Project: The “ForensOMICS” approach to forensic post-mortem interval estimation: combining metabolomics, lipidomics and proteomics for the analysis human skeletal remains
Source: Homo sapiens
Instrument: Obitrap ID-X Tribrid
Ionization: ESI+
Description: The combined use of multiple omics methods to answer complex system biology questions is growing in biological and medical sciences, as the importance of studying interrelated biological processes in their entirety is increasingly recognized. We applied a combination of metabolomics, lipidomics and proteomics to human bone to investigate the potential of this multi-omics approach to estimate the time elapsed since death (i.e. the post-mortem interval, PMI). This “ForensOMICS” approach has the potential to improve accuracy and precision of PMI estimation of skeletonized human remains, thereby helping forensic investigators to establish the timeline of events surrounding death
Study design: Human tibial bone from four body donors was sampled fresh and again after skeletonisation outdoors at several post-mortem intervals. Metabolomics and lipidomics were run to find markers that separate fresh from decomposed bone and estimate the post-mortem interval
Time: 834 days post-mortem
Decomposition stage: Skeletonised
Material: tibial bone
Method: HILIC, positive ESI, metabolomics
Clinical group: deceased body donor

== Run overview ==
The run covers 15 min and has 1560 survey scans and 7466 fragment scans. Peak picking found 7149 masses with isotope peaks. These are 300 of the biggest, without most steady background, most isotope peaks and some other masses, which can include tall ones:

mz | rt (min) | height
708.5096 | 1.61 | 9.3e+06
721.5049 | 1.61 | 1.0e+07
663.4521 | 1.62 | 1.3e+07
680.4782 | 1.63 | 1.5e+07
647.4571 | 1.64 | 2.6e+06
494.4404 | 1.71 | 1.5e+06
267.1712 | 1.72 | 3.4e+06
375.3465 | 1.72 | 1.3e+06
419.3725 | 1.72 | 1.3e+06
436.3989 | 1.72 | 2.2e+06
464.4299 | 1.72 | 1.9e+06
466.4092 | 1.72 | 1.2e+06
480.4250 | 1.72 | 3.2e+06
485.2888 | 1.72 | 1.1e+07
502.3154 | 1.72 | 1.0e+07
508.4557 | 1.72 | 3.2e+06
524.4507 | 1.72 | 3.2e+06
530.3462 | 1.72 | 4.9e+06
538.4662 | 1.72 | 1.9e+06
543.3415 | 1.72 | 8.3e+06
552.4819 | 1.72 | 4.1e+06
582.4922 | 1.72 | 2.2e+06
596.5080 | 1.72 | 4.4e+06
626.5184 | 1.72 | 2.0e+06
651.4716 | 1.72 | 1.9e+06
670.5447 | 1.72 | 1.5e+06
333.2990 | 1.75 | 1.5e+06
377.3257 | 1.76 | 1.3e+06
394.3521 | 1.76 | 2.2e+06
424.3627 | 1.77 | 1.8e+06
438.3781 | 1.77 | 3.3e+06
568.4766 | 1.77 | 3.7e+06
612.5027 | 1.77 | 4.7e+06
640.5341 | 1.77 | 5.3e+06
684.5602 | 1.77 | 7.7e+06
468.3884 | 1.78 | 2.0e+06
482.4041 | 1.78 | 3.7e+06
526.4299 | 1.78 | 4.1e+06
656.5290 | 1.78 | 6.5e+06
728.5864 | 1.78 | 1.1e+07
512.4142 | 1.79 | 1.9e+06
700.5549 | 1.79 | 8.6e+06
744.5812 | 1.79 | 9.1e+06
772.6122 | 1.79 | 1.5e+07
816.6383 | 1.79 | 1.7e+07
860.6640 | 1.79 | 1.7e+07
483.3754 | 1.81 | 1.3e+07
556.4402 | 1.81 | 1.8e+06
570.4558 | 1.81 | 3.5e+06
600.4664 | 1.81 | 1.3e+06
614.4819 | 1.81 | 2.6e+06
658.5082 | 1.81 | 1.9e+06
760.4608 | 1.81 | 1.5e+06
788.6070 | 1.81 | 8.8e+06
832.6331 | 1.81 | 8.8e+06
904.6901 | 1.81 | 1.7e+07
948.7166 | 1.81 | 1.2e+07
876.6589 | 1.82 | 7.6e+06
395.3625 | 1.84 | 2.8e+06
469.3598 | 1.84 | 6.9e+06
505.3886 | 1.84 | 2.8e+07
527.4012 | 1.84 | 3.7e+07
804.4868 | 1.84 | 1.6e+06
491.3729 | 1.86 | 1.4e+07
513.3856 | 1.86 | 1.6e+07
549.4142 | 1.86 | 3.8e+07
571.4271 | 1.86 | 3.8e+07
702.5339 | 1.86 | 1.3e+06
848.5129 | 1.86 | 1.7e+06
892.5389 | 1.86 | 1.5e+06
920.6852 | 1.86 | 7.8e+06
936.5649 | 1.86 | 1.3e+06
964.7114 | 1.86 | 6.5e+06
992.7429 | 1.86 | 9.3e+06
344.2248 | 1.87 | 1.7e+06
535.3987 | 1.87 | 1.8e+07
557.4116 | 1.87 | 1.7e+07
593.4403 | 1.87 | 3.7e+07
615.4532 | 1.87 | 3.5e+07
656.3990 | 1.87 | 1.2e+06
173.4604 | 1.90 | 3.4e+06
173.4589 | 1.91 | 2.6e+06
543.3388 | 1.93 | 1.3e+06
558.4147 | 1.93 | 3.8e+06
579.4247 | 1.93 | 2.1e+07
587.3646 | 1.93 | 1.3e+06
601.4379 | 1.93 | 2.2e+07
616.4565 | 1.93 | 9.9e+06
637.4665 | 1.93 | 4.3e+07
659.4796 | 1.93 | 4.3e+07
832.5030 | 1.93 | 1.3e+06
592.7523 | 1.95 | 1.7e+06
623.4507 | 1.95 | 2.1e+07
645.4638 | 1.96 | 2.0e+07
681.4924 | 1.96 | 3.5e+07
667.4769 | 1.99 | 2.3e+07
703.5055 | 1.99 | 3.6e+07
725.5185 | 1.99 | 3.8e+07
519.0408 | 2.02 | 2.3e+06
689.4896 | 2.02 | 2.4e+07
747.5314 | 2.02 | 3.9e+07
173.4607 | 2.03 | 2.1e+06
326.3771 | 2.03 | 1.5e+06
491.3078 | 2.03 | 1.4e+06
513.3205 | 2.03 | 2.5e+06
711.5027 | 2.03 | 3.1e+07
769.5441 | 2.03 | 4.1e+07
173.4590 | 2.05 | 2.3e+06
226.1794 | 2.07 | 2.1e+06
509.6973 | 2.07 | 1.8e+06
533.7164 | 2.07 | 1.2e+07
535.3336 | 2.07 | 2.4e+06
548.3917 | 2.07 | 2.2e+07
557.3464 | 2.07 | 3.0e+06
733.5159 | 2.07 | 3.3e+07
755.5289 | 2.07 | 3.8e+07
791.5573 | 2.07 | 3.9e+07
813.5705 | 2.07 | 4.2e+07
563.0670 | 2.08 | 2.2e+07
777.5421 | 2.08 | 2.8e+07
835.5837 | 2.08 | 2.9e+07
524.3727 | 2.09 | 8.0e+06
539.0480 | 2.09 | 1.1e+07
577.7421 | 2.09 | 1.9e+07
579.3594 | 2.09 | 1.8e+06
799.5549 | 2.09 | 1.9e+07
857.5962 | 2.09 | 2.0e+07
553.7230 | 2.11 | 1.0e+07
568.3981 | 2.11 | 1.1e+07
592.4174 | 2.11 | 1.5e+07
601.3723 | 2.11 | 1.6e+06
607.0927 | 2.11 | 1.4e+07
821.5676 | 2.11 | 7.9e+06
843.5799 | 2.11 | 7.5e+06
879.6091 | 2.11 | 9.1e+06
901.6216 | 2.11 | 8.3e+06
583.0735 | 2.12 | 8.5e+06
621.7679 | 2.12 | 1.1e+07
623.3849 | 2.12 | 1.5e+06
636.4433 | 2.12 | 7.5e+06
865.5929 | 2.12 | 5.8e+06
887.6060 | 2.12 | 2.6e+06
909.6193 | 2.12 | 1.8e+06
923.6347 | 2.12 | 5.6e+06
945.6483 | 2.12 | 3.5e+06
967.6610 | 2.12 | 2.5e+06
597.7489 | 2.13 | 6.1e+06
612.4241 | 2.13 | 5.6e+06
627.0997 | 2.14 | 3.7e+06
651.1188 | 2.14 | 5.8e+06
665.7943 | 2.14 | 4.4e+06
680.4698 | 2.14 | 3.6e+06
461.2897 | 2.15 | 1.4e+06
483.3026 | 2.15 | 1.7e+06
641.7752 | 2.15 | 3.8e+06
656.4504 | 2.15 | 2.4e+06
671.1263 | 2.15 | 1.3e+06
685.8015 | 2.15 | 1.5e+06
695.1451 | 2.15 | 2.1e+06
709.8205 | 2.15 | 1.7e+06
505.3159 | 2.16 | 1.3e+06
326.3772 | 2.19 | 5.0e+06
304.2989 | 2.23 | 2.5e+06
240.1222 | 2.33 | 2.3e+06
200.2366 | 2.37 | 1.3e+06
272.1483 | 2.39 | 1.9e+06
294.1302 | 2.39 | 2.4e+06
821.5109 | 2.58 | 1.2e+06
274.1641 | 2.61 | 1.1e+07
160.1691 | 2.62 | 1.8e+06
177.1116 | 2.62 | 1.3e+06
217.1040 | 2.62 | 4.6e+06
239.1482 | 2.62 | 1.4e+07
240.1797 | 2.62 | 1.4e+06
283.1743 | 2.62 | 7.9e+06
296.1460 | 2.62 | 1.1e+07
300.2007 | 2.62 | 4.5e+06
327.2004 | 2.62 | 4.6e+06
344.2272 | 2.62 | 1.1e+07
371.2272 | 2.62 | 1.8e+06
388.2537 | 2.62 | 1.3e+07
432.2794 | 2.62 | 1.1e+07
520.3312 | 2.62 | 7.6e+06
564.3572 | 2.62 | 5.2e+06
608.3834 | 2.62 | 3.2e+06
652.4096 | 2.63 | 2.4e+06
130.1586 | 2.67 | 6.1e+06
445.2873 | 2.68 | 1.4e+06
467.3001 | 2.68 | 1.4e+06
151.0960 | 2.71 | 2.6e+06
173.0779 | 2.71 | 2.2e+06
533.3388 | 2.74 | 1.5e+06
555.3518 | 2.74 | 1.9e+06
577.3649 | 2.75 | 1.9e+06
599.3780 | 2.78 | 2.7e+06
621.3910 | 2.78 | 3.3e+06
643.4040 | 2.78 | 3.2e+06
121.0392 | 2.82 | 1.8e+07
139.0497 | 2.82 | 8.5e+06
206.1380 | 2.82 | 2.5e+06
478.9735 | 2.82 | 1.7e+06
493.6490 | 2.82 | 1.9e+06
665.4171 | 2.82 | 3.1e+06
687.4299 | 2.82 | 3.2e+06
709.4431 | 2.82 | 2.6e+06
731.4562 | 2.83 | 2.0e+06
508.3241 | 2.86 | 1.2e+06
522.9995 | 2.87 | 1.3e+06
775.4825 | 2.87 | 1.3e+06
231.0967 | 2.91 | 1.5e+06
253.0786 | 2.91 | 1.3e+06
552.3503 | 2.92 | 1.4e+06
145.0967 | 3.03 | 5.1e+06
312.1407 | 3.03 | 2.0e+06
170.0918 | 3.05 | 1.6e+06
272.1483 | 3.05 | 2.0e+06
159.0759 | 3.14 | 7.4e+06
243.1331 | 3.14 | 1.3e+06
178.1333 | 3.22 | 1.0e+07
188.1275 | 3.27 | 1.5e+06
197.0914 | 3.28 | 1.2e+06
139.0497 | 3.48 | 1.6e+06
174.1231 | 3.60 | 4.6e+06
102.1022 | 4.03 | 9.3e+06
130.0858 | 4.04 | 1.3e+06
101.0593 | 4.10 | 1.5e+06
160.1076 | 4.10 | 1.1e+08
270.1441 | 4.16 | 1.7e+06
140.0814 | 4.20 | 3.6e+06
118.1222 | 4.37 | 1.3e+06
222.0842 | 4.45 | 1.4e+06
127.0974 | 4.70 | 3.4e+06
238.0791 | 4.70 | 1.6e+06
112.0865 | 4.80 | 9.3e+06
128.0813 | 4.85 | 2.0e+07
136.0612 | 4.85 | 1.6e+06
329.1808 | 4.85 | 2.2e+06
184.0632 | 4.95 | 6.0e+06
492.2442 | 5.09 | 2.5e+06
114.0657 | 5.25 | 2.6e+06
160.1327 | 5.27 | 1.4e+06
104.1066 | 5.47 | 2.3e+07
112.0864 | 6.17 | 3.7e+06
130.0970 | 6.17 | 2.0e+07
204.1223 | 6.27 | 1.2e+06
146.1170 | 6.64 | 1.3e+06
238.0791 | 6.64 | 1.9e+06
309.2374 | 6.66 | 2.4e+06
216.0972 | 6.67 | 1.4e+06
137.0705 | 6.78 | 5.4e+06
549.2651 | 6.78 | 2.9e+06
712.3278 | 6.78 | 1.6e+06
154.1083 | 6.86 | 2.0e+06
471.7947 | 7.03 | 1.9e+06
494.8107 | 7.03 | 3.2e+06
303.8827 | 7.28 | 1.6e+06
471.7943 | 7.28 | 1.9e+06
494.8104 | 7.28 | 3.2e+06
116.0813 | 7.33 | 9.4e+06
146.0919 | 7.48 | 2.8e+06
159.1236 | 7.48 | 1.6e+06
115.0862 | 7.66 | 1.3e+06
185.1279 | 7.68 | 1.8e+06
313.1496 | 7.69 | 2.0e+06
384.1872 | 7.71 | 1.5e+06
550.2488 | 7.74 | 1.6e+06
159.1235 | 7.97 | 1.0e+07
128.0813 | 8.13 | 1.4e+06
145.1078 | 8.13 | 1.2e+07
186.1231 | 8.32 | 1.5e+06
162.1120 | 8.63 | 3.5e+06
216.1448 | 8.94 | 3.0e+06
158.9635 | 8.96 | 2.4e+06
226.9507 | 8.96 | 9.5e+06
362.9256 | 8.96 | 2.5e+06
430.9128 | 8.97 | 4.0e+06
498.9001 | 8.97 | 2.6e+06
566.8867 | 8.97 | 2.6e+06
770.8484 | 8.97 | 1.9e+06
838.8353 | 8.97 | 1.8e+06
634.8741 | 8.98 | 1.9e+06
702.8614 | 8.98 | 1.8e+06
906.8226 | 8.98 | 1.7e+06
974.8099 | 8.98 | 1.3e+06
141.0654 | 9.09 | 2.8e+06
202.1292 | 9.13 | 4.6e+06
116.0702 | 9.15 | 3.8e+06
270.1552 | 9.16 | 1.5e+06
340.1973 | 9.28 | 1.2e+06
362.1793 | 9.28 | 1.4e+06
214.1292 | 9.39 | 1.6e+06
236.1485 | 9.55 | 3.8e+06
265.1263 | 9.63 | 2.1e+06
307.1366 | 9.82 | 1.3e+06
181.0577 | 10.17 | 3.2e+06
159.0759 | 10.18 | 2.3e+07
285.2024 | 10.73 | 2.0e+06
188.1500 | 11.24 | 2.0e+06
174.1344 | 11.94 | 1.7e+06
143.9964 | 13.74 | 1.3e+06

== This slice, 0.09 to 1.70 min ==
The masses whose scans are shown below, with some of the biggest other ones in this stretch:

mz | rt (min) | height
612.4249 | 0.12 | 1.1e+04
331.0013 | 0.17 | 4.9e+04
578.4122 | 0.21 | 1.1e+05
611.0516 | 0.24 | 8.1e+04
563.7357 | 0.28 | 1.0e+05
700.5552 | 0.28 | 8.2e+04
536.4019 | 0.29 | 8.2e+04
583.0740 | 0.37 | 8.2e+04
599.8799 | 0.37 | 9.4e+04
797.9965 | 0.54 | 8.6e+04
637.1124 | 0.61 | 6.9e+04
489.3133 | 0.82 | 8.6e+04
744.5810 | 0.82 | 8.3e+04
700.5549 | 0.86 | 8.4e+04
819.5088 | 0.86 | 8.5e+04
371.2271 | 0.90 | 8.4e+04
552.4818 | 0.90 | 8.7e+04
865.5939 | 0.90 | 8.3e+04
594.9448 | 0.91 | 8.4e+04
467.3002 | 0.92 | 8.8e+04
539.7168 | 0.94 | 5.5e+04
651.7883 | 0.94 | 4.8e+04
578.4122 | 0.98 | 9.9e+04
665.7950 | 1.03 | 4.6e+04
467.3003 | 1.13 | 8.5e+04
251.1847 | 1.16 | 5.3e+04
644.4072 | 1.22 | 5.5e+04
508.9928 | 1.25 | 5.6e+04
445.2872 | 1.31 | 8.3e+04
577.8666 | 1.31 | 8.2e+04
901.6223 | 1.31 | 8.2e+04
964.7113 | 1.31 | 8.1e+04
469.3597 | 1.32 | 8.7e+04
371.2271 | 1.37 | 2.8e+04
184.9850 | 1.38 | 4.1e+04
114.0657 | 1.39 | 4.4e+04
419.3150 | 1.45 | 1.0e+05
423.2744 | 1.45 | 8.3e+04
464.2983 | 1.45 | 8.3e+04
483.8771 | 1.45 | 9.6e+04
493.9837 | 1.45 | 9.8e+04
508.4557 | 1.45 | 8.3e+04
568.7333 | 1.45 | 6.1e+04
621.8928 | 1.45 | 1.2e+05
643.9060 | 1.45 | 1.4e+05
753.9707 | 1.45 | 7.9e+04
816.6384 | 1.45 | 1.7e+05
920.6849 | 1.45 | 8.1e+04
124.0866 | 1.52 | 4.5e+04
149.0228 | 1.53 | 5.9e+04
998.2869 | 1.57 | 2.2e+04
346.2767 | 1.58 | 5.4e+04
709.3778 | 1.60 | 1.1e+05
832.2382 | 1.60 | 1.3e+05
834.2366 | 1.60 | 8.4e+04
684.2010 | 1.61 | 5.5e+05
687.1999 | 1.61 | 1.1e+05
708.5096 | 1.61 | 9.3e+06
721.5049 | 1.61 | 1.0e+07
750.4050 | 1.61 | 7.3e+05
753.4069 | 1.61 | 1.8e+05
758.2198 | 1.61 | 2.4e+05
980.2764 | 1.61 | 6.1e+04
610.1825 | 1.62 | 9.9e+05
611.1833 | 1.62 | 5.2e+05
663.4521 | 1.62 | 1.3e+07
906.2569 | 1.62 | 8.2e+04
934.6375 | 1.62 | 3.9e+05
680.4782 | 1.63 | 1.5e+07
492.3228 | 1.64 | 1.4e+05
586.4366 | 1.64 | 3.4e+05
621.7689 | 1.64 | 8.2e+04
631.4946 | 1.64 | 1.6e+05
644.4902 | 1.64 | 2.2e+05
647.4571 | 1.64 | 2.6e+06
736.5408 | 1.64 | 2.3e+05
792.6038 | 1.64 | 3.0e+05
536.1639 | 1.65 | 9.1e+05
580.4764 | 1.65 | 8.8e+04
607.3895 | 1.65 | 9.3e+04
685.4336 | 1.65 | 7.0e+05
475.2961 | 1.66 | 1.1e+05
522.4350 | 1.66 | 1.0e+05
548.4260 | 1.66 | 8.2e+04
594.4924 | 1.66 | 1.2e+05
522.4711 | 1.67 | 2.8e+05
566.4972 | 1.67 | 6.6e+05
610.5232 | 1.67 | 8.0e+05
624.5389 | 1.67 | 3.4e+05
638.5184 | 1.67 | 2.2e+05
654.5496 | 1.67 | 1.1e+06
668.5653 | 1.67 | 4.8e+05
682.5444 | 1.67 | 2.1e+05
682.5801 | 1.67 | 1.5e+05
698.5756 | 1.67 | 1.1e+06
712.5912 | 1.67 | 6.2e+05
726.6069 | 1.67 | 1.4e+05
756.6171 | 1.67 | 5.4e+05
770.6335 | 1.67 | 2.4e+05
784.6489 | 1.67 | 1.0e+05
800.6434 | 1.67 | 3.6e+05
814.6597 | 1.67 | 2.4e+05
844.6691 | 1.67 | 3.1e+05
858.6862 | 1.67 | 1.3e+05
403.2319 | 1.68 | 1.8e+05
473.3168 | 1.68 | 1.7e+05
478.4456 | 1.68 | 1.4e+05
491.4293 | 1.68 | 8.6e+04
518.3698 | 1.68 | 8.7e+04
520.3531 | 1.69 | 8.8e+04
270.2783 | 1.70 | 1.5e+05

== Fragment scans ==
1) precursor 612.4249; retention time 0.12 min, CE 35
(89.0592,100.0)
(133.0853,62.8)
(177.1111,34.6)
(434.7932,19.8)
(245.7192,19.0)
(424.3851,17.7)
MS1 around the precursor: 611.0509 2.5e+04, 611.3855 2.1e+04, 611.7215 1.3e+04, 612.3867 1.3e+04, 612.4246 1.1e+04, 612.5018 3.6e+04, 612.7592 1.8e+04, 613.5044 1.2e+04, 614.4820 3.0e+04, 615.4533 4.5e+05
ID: No annotation. The spectrum may be mixed.

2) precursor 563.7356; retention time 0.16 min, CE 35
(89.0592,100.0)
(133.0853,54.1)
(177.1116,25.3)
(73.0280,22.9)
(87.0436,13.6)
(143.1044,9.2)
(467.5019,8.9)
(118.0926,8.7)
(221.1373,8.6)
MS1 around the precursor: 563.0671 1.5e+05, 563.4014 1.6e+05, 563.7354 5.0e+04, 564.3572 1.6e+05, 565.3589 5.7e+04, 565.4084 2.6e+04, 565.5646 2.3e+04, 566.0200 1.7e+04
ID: No annotation. The spectrum may be mixed.

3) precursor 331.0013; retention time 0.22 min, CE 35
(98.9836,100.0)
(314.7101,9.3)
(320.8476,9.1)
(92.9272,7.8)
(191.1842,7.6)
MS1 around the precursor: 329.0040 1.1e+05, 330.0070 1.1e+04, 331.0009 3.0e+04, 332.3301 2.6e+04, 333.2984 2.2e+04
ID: Likely inorganic or metal-containing ion. Confidence 0.65.

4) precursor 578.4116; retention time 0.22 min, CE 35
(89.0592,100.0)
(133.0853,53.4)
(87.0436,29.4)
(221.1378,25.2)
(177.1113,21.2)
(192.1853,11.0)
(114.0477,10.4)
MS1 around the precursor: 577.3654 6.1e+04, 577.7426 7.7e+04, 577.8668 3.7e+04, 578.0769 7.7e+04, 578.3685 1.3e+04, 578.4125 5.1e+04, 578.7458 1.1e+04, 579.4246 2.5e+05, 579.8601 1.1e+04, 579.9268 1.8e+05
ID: No annotation. The spectrum may be mixed.

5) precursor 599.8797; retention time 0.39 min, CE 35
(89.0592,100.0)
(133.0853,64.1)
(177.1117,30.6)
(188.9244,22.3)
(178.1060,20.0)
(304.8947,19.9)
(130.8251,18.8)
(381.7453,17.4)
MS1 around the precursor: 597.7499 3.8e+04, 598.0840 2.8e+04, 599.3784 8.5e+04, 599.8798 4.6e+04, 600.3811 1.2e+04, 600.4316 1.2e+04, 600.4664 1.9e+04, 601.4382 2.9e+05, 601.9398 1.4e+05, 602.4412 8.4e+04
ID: No confident match or formula. The spectrum may be mixed.

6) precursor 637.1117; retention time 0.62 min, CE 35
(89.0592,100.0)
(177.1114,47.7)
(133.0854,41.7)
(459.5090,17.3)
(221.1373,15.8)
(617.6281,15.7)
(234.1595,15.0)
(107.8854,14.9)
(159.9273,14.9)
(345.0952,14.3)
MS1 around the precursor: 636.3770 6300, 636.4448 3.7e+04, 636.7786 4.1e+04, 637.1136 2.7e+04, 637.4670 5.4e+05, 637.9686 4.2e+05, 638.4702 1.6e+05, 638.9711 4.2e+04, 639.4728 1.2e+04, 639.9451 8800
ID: Not annotated. The spectrum may be mixed.

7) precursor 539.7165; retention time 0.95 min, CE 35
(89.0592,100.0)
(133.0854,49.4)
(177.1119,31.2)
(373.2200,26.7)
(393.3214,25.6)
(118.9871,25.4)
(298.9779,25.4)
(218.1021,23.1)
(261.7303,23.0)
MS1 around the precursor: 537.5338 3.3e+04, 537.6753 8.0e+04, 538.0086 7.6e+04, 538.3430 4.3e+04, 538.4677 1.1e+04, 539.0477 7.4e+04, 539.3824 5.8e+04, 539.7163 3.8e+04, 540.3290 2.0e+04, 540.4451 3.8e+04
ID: Unknown. The spectrum may be mixed.

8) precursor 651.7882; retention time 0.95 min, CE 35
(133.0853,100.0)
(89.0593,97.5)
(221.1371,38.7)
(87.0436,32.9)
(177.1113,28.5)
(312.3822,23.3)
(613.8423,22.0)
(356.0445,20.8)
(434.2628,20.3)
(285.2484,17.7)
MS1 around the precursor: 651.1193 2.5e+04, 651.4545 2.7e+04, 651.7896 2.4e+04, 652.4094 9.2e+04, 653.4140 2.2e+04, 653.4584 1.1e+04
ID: Not annotated. The spectrum may be mixed.

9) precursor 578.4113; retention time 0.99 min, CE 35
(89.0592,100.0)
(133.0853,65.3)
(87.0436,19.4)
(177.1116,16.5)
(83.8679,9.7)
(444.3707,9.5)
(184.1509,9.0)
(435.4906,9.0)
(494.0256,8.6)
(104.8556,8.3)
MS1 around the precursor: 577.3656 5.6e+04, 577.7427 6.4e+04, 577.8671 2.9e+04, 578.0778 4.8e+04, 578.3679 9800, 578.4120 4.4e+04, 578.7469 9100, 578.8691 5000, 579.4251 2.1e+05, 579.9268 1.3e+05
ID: Not annotated. The spectrum may be mixed.

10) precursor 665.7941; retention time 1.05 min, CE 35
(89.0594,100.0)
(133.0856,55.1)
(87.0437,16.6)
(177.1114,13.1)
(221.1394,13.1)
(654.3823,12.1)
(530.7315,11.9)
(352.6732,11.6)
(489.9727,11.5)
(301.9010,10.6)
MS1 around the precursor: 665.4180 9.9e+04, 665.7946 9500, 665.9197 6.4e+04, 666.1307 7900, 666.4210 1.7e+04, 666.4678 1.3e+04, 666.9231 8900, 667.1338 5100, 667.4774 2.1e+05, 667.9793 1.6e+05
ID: No annotation. The spectrum may be mixed.

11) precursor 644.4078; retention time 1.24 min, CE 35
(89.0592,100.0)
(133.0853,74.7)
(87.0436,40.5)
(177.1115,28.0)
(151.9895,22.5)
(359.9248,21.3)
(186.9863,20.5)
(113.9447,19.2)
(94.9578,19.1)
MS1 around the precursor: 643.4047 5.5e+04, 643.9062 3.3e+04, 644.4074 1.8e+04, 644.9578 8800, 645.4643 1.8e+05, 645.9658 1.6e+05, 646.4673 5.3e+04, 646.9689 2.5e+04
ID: Not annotated. The spectrum may be mixed.

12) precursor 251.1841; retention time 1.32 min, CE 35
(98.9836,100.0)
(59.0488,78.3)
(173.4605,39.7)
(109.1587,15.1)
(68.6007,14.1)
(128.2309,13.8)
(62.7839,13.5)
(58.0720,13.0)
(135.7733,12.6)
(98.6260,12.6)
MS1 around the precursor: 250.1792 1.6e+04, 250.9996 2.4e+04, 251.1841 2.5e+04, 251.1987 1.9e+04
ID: The ion is C12H27O5+. This scan alone may not settle the call. Some main peaks are unassigned, so the spectrum may be mixed. The spectrum may be mixed.

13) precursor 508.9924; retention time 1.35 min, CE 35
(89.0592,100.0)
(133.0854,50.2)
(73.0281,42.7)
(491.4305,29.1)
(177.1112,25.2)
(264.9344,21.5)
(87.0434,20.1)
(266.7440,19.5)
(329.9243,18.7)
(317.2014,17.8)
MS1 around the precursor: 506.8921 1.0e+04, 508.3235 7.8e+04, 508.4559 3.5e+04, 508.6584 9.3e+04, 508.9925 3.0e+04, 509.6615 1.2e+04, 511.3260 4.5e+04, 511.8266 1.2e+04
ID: Formula candidates: C11H19KO18P+ 0.11. The spectrum may be mixed.

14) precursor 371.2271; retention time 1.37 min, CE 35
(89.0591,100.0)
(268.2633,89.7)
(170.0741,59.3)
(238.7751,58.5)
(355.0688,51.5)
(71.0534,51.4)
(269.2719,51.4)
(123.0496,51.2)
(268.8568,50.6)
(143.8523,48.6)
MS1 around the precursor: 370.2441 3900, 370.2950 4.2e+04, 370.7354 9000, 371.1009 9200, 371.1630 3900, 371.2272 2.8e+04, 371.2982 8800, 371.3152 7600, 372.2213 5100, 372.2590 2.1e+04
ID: The ion is C16H35O9+. This scan alone may not settle the call. Some main peaks are unassigned, so the spectrum may be mixed. The spectrum may be mixed.

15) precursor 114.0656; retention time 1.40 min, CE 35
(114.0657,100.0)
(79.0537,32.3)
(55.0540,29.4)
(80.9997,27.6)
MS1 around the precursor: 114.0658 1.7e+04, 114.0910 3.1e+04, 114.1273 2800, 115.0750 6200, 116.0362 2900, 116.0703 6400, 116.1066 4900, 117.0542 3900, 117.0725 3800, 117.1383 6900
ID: The ion is C4H8N3O+. This scan alone may not settle the call. The spectrum may be mixed.

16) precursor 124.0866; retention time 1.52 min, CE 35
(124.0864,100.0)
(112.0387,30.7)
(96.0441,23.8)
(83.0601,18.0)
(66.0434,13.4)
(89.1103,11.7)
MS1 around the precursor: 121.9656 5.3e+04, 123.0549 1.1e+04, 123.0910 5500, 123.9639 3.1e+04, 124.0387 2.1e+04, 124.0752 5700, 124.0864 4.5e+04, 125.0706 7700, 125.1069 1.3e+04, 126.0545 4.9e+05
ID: The ion is C6H10N3+. This scan alone may not settle the call. The spectrum may be mixed.

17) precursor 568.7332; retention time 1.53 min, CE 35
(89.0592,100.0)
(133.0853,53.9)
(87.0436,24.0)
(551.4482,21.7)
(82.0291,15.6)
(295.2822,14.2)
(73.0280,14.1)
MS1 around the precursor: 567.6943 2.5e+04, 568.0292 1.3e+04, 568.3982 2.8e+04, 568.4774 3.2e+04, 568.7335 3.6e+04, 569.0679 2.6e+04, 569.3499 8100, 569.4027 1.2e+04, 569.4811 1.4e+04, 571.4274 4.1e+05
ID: No annotation. The spectrum may be mixed.

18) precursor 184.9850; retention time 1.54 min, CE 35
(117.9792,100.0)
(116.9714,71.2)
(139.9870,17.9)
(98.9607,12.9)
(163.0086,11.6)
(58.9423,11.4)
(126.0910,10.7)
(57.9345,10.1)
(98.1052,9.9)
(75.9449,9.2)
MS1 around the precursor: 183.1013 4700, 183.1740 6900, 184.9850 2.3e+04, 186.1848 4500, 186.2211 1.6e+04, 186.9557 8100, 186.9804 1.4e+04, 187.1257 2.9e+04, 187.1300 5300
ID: Likely inorganic or metal-containing ion. Confidence 0.80.

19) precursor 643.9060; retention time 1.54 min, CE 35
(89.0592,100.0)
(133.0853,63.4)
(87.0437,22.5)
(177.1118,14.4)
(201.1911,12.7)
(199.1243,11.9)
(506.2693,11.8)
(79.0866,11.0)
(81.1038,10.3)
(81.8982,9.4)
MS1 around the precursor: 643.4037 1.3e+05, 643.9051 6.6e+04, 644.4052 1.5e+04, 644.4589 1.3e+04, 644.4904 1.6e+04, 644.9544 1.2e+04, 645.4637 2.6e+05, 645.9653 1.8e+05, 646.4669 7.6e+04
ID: Unknown. The spectrum may be mixed.

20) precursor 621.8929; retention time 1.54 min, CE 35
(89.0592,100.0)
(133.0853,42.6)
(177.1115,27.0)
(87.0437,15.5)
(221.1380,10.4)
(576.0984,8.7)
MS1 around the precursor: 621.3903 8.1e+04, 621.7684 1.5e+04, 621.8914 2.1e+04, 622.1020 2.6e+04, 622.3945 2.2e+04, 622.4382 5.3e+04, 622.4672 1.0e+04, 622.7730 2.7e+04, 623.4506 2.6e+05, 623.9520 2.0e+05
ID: Not annotated. The spectrum may be mixed.

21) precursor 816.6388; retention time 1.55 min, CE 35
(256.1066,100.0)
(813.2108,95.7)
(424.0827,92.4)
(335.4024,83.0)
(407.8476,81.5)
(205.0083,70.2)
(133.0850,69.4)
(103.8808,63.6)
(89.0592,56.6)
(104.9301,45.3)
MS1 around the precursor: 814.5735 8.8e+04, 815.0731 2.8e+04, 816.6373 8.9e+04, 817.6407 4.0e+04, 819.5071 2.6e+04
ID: Best ion formula, uncertain: C42H90NO13+. This scan alone may not settle the call. Some main peaks are unassigned, so the spectrum may be mixed.

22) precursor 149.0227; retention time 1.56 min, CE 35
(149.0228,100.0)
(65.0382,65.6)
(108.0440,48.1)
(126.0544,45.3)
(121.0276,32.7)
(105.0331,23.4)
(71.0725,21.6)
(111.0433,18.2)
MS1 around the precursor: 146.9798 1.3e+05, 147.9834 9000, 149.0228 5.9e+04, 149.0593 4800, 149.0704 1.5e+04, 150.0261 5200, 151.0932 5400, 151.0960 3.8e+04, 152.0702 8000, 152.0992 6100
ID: The ion is C8H5O3+.

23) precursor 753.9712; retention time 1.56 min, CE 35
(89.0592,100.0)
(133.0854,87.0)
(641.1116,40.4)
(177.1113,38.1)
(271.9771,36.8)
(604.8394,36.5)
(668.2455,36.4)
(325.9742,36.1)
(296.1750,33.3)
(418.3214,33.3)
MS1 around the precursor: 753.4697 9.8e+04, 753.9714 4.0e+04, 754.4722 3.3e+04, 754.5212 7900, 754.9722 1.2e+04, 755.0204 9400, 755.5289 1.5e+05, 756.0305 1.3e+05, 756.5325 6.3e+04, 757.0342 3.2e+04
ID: No confident match or formula. The spectrum may be mixed.

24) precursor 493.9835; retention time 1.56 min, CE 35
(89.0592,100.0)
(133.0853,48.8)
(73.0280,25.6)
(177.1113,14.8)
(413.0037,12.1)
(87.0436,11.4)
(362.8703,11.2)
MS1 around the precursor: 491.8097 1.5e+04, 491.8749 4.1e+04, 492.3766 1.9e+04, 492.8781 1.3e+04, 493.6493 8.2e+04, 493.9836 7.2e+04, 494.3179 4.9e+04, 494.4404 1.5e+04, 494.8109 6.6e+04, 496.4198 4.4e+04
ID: Not annotated. The spectrum may be mixed.

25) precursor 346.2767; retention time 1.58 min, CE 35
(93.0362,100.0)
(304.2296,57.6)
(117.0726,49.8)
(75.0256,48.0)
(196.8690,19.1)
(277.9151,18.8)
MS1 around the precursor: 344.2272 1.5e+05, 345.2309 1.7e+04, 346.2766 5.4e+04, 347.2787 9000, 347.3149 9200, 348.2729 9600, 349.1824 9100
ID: Mass differences fit C3H6 to 304.2296. Formula candidates: C19H40NO2S+ 0.10.

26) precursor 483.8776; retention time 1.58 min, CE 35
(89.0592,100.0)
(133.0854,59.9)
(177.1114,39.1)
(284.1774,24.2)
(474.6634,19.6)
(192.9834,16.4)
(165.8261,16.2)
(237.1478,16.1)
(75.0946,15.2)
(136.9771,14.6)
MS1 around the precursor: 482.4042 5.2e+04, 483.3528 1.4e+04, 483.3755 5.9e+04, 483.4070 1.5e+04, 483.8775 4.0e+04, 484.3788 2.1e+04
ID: No annotation. The spectrum may be mixed.

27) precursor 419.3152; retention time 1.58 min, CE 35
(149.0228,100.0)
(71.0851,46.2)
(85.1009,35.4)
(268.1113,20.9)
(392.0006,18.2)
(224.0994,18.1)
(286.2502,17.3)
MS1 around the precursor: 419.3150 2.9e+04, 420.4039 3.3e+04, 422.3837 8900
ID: [M+H]+ of C26H42O4; probably Diisononyl phthalate, CC(C)CCCCCCOC(=O)c1ccccc1C(=O)OCCCCCCC(C)C or a near isomer. Confidence 0.80. Likely class: Benzene and substituted derivatives.
Structure candidates for C26H42O4 [M+H]+, most likely first: Diisononyl phthalate, CC(C)CCCCCCOC(=O)c1ccccc1C(=O)OCCCCCCC(C)C 0.33 | Bis(3,5,5-trimethylhexyl) phthalate, CC(CCOC(=O)c1ccccc1C(=O)OCCC(C)CC(C)(C)C)CC(C)(C)C 0.09 | bis(2,4-dimethylheptyl) benzene-1,2-dicarboxylate, CCCC(C)CC(C)COC(=O)c1ccccc1C(=O)OCC(C)CC(C)CCC 0.05 | Dinonyl phthalate, CCCCCCCCCOC(=O)c1ccccc1C(=O)OCCCCCCCCC 0.04 | other 0.49
Peak assignments: 71.0851 C5H11+ | 85.1009 C6H13+ | 149.0228 C8H5O3+

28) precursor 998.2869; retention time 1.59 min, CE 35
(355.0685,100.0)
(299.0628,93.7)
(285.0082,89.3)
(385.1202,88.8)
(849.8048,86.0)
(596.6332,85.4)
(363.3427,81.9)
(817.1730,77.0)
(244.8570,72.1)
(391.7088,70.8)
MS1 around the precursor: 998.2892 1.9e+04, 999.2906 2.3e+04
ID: Likely siloxane background ion. This scan alone may not settle the call. Confidence 0.93.

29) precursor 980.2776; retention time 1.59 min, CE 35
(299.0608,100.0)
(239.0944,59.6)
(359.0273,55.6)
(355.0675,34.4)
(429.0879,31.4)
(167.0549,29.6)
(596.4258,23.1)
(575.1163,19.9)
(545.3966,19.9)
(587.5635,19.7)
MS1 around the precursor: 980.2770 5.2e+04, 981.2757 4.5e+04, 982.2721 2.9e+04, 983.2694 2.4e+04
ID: Likely siloxane background ion. This scan alone may not settle the call. Confidence 0.93.

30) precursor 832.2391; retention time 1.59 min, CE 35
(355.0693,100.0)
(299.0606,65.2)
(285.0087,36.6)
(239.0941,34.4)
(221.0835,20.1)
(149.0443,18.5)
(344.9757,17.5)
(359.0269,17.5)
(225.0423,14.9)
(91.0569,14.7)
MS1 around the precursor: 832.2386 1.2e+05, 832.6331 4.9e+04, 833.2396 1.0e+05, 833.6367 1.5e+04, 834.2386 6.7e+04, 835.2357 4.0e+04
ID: Not annotated.

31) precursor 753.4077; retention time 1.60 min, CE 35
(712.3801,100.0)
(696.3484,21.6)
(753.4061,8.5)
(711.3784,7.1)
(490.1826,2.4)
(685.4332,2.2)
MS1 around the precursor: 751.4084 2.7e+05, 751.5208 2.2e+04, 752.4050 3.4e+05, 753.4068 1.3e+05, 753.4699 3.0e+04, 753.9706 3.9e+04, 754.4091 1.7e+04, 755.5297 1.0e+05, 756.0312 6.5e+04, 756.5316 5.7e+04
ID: Formula candidates: C45H57N2O8+ 0.20.

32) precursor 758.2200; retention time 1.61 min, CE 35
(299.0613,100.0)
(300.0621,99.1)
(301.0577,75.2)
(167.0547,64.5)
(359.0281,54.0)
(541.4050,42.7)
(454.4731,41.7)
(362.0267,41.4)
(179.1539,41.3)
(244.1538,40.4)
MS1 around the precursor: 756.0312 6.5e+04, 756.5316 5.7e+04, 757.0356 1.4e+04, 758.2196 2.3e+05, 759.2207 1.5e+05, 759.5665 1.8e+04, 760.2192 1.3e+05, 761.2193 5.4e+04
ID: Likely siloxane background ion. This scan alone may not settle the call. Confidence 0.93.

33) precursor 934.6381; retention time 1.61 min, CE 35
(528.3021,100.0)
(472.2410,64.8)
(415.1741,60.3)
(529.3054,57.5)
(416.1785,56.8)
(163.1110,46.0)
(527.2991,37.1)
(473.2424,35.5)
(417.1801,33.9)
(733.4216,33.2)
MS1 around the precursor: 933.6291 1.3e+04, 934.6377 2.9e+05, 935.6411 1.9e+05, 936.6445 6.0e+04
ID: Best ion formula, uncertain: C56H88NO10+. This scan alone may not settle the call.

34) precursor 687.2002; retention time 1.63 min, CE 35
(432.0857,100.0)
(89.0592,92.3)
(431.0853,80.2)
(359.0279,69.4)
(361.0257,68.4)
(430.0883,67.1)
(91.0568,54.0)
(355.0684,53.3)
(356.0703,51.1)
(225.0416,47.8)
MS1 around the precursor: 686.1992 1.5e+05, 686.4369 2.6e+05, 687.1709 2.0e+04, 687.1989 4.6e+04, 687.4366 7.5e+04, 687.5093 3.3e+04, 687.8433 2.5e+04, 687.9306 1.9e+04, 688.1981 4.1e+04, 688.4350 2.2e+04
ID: No annotation. The spectrum may be mixed.

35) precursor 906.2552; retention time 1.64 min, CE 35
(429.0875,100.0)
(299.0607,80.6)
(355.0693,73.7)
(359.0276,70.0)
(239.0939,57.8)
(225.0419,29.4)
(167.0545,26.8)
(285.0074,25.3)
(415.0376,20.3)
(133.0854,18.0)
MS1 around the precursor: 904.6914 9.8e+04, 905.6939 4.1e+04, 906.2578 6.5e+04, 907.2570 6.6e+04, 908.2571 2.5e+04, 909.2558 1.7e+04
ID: Likely siloxane background ion. Confidence 0.95.

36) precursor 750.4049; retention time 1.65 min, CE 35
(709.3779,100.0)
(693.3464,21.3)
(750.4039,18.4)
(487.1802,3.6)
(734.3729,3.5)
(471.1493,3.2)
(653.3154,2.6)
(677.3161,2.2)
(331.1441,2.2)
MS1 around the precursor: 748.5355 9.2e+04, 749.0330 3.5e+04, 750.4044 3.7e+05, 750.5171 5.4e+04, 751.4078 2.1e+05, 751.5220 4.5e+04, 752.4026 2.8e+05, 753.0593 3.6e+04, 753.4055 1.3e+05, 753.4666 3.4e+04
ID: Formula candidates: C51H57ClNO2+ 0.11.

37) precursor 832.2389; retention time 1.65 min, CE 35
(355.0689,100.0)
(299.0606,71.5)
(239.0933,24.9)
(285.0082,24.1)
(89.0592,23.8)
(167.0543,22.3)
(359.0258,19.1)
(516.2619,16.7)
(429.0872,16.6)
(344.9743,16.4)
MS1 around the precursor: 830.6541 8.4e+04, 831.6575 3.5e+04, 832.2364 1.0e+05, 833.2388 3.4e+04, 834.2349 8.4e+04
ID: Likely siloxane background ion. This scan alone may not settle the call. Confidence 0.93.

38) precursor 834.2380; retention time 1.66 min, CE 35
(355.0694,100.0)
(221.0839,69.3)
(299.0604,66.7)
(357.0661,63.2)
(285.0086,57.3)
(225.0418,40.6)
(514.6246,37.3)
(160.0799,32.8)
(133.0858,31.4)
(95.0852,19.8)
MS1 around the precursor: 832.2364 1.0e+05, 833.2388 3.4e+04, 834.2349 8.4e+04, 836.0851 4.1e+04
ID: Likely siloxane background ion. This scan alone may not settle the call. Confidence 0.93.

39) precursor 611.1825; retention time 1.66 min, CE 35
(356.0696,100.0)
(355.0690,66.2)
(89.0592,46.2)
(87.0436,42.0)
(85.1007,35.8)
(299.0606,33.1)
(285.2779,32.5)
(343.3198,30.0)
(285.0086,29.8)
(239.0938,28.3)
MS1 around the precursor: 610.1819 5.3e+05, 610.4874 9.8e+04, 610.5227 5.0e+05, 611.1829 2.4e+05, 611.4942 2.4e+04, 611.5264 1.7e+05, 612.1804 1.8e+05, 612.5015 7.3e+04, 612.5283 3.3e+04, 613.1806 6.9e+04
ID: No annotation.

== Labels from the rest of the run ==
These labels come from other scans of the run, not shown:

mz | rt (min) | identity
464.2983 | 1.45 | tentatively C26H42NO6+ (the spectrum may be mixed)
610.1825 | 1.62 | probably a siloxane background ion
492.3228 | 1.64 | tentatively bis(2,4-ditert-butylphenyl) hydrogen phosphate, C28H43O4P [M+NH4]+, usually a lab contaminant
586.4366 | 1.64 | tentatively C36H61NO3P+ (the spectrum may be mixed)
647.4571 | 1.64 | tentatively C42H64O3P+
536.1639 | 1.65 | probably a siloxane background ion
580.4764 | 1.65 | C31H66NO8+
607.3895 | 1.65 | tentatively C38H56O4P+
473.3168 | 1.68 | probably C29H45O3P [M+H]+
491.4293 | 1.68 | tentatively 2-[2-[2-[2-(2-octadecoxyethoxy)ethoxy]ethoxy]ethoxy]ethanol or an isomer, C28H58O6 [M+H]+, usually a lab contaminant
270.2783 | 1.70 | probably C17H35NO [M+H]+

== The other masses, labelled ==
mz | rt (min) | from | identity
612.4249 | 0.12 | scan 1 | unlabelled
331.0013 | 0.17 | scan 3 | probably an inorganic or metal-containing ion
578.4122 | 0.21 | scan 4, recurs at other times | unlabelled (perhaps background, or a peak's tail)
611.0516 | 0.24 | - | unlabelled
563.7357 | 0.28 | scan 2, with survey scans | probably an isotope peak of 563.4015
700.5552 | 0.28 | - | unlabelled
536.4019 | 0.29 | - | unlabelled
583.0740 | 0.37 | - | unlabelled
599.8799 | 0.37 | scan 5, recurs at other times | unlabelled (perhaps background, or a peak's tail)
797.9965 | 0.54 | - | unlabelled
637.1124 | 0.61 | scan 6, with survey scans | probably an isotope peak of 636.7782
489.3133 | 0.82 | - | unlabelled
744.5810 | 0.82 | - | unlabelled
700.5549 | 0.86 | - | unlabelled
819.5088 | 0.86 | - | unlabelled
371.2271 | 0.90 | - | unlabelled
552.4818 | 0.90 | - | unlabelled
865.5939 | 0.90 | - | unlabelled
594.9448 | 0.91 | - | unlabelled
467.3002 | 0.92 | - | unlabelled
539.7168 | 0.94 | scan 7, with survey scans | probably an isotope peak of 539.0480
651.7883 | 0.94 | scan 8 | unlabelled
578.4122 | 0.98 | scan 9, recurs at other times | unlabelled (perhaps background, or a peak's tail)
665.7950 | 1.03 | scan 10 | unlabelled
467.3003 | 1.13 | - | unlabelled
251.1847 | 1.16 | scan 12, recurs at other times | probably C12H27O5+ (the spectrum may be mixed) (perhaps background, or a peak's tail)
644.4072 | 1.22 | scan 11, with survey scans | probably an isotope peak of 643.9060
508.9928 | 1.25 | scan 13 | unlabelled
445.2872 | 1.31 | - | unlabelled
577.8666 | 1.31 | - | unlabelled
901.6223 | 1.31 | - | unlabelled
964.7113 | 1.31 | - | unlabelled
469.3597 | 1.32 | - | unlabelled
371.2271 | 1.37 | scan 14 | probably C16H35O9+ (the spectrum may be mixed)
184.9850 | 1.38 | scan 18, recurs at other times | probably an inorganic or metal-containing ion (perhaps background, or a peak's tail)
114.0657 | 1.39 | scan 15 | probably C4H8N3O+ (the spectrum may be mixed)
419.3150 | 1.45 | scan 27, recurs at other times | likely Diisononyl phthalate or an isomer, C26H42O4 [M+H]+, usually a lab contaminant (perhaps background, or a peak's tail)
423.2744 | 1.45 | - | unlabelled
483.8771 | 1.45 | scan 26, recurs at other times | unlabelled (perhaps background, or a peak's tail)
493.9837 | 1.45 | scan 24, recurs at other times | unlabelled (perhaps background, or a peak's tail)
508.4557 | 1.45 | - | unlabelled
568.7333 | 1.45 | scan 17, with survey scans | probably an isotope peak of 568.3985
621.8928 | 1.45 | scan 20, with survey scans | probably an isotope peak of 621.3911
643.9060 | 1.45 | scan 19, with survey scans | probably an isotope peak of 643.4044
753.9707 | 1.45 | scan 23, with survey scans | probably an isotope peak of 753.4694
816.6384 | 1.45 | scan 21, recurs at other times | tentatively C42H90NO13+ (the spectrum may be mixed) (perhaps background, or a peak's tail)
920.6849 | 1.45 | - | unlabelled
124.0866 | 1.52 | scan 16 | probably C6H10N3+ (the spectrum may be mixed)
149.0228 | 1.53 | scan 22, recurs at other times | probably C8H5O3+ (perhaps background, or a peak's tail)
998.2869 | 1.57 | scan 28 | probably a siloxane background ion
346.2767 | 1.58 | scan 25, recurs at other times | unlabelled (perhaps background, or a peak's tail)
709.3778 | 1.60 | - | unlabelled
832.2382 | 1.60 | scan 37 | probably a siloxane background ion
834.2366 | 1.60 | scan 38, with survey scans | probably an isotope peak of 832.2382
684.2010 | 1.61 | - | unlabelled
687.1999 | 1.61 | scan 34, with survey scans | probably an isotope peak of 684.2010
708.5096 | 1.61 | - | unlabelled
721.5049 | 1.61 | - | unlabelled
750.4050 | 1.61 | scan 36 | unlabelled
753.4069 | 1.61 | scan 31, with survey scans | probably an isotope peak of 750.4050
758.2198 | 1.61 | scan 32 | probably a siloxane background ion
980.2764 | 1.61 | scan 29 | probably a siloxane background ion
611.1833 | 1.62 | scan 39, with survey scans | probably an isotope peak of 610.1825
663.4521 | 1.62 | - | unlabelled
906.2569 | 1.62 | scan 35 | probably a siloxane background ion
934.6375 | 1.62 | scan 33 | tentatively C56H88NO10+
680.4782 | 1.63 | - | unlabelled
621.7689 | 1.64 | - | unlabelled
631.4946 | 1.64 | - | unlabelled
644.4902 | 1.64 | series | probably a PEG-type polymer or detergent, one of a series 44.026 Da apart in neutral mass
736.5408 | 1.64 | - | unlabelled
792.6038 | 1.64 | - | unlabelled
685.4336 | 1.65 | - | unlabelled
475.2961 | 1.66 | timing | probably [M+H]+ of the molecule that gives 492.3228 (C28H43O4P), usually a lab contaminant
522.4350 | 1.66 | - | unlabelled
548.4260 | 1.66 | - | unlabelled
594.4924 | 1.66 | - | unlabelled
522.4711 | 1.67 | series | probably a PEG-type polymer or detergent, one of a series 44.026 Da apart in neutral mass
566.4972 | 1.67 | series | probably a PEG-type polymer or detergent, one of a series 44.026 Da apart in neutral mass
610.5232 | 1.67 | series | probably a PEG-type polymer or detergent, one of a series 44.026 Da apart in neutral mass
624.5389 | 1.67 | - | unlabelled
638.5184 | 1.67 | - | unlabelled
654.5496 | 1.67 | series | probably a PEG-type polymer or detergent, one of a series 44.026 Da apart in neutral mass
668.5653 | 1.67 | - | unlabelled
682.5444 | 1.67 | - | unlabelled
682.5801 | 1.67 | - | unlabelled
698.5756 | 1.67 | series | probably a PEG-type polymer or detergent, one of a series 44.026 Da apart in neutral mass
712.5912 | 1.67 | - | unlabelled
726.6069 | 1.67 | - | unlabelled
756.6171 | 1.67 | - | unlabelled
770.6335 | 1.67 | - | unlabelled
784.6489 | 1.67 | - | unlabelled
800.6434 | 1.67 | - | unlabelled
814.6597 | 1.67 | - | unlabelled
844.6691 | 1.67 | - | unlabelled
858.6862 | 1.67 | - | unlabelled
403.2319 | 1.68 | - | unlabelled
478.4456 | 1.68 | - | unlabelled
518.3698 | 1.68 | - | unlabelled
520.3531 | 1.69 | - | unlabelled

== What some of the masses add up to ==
- At 1.64 min, 2 masses probably come from one molecule, tentatively bis(2,4-ditert-butylphenyl) hydrogen phosphate (C28H43O4P), usually a lab contaminant: 492.3228 [M+NH4]+ and 475.2961 [M+H]+.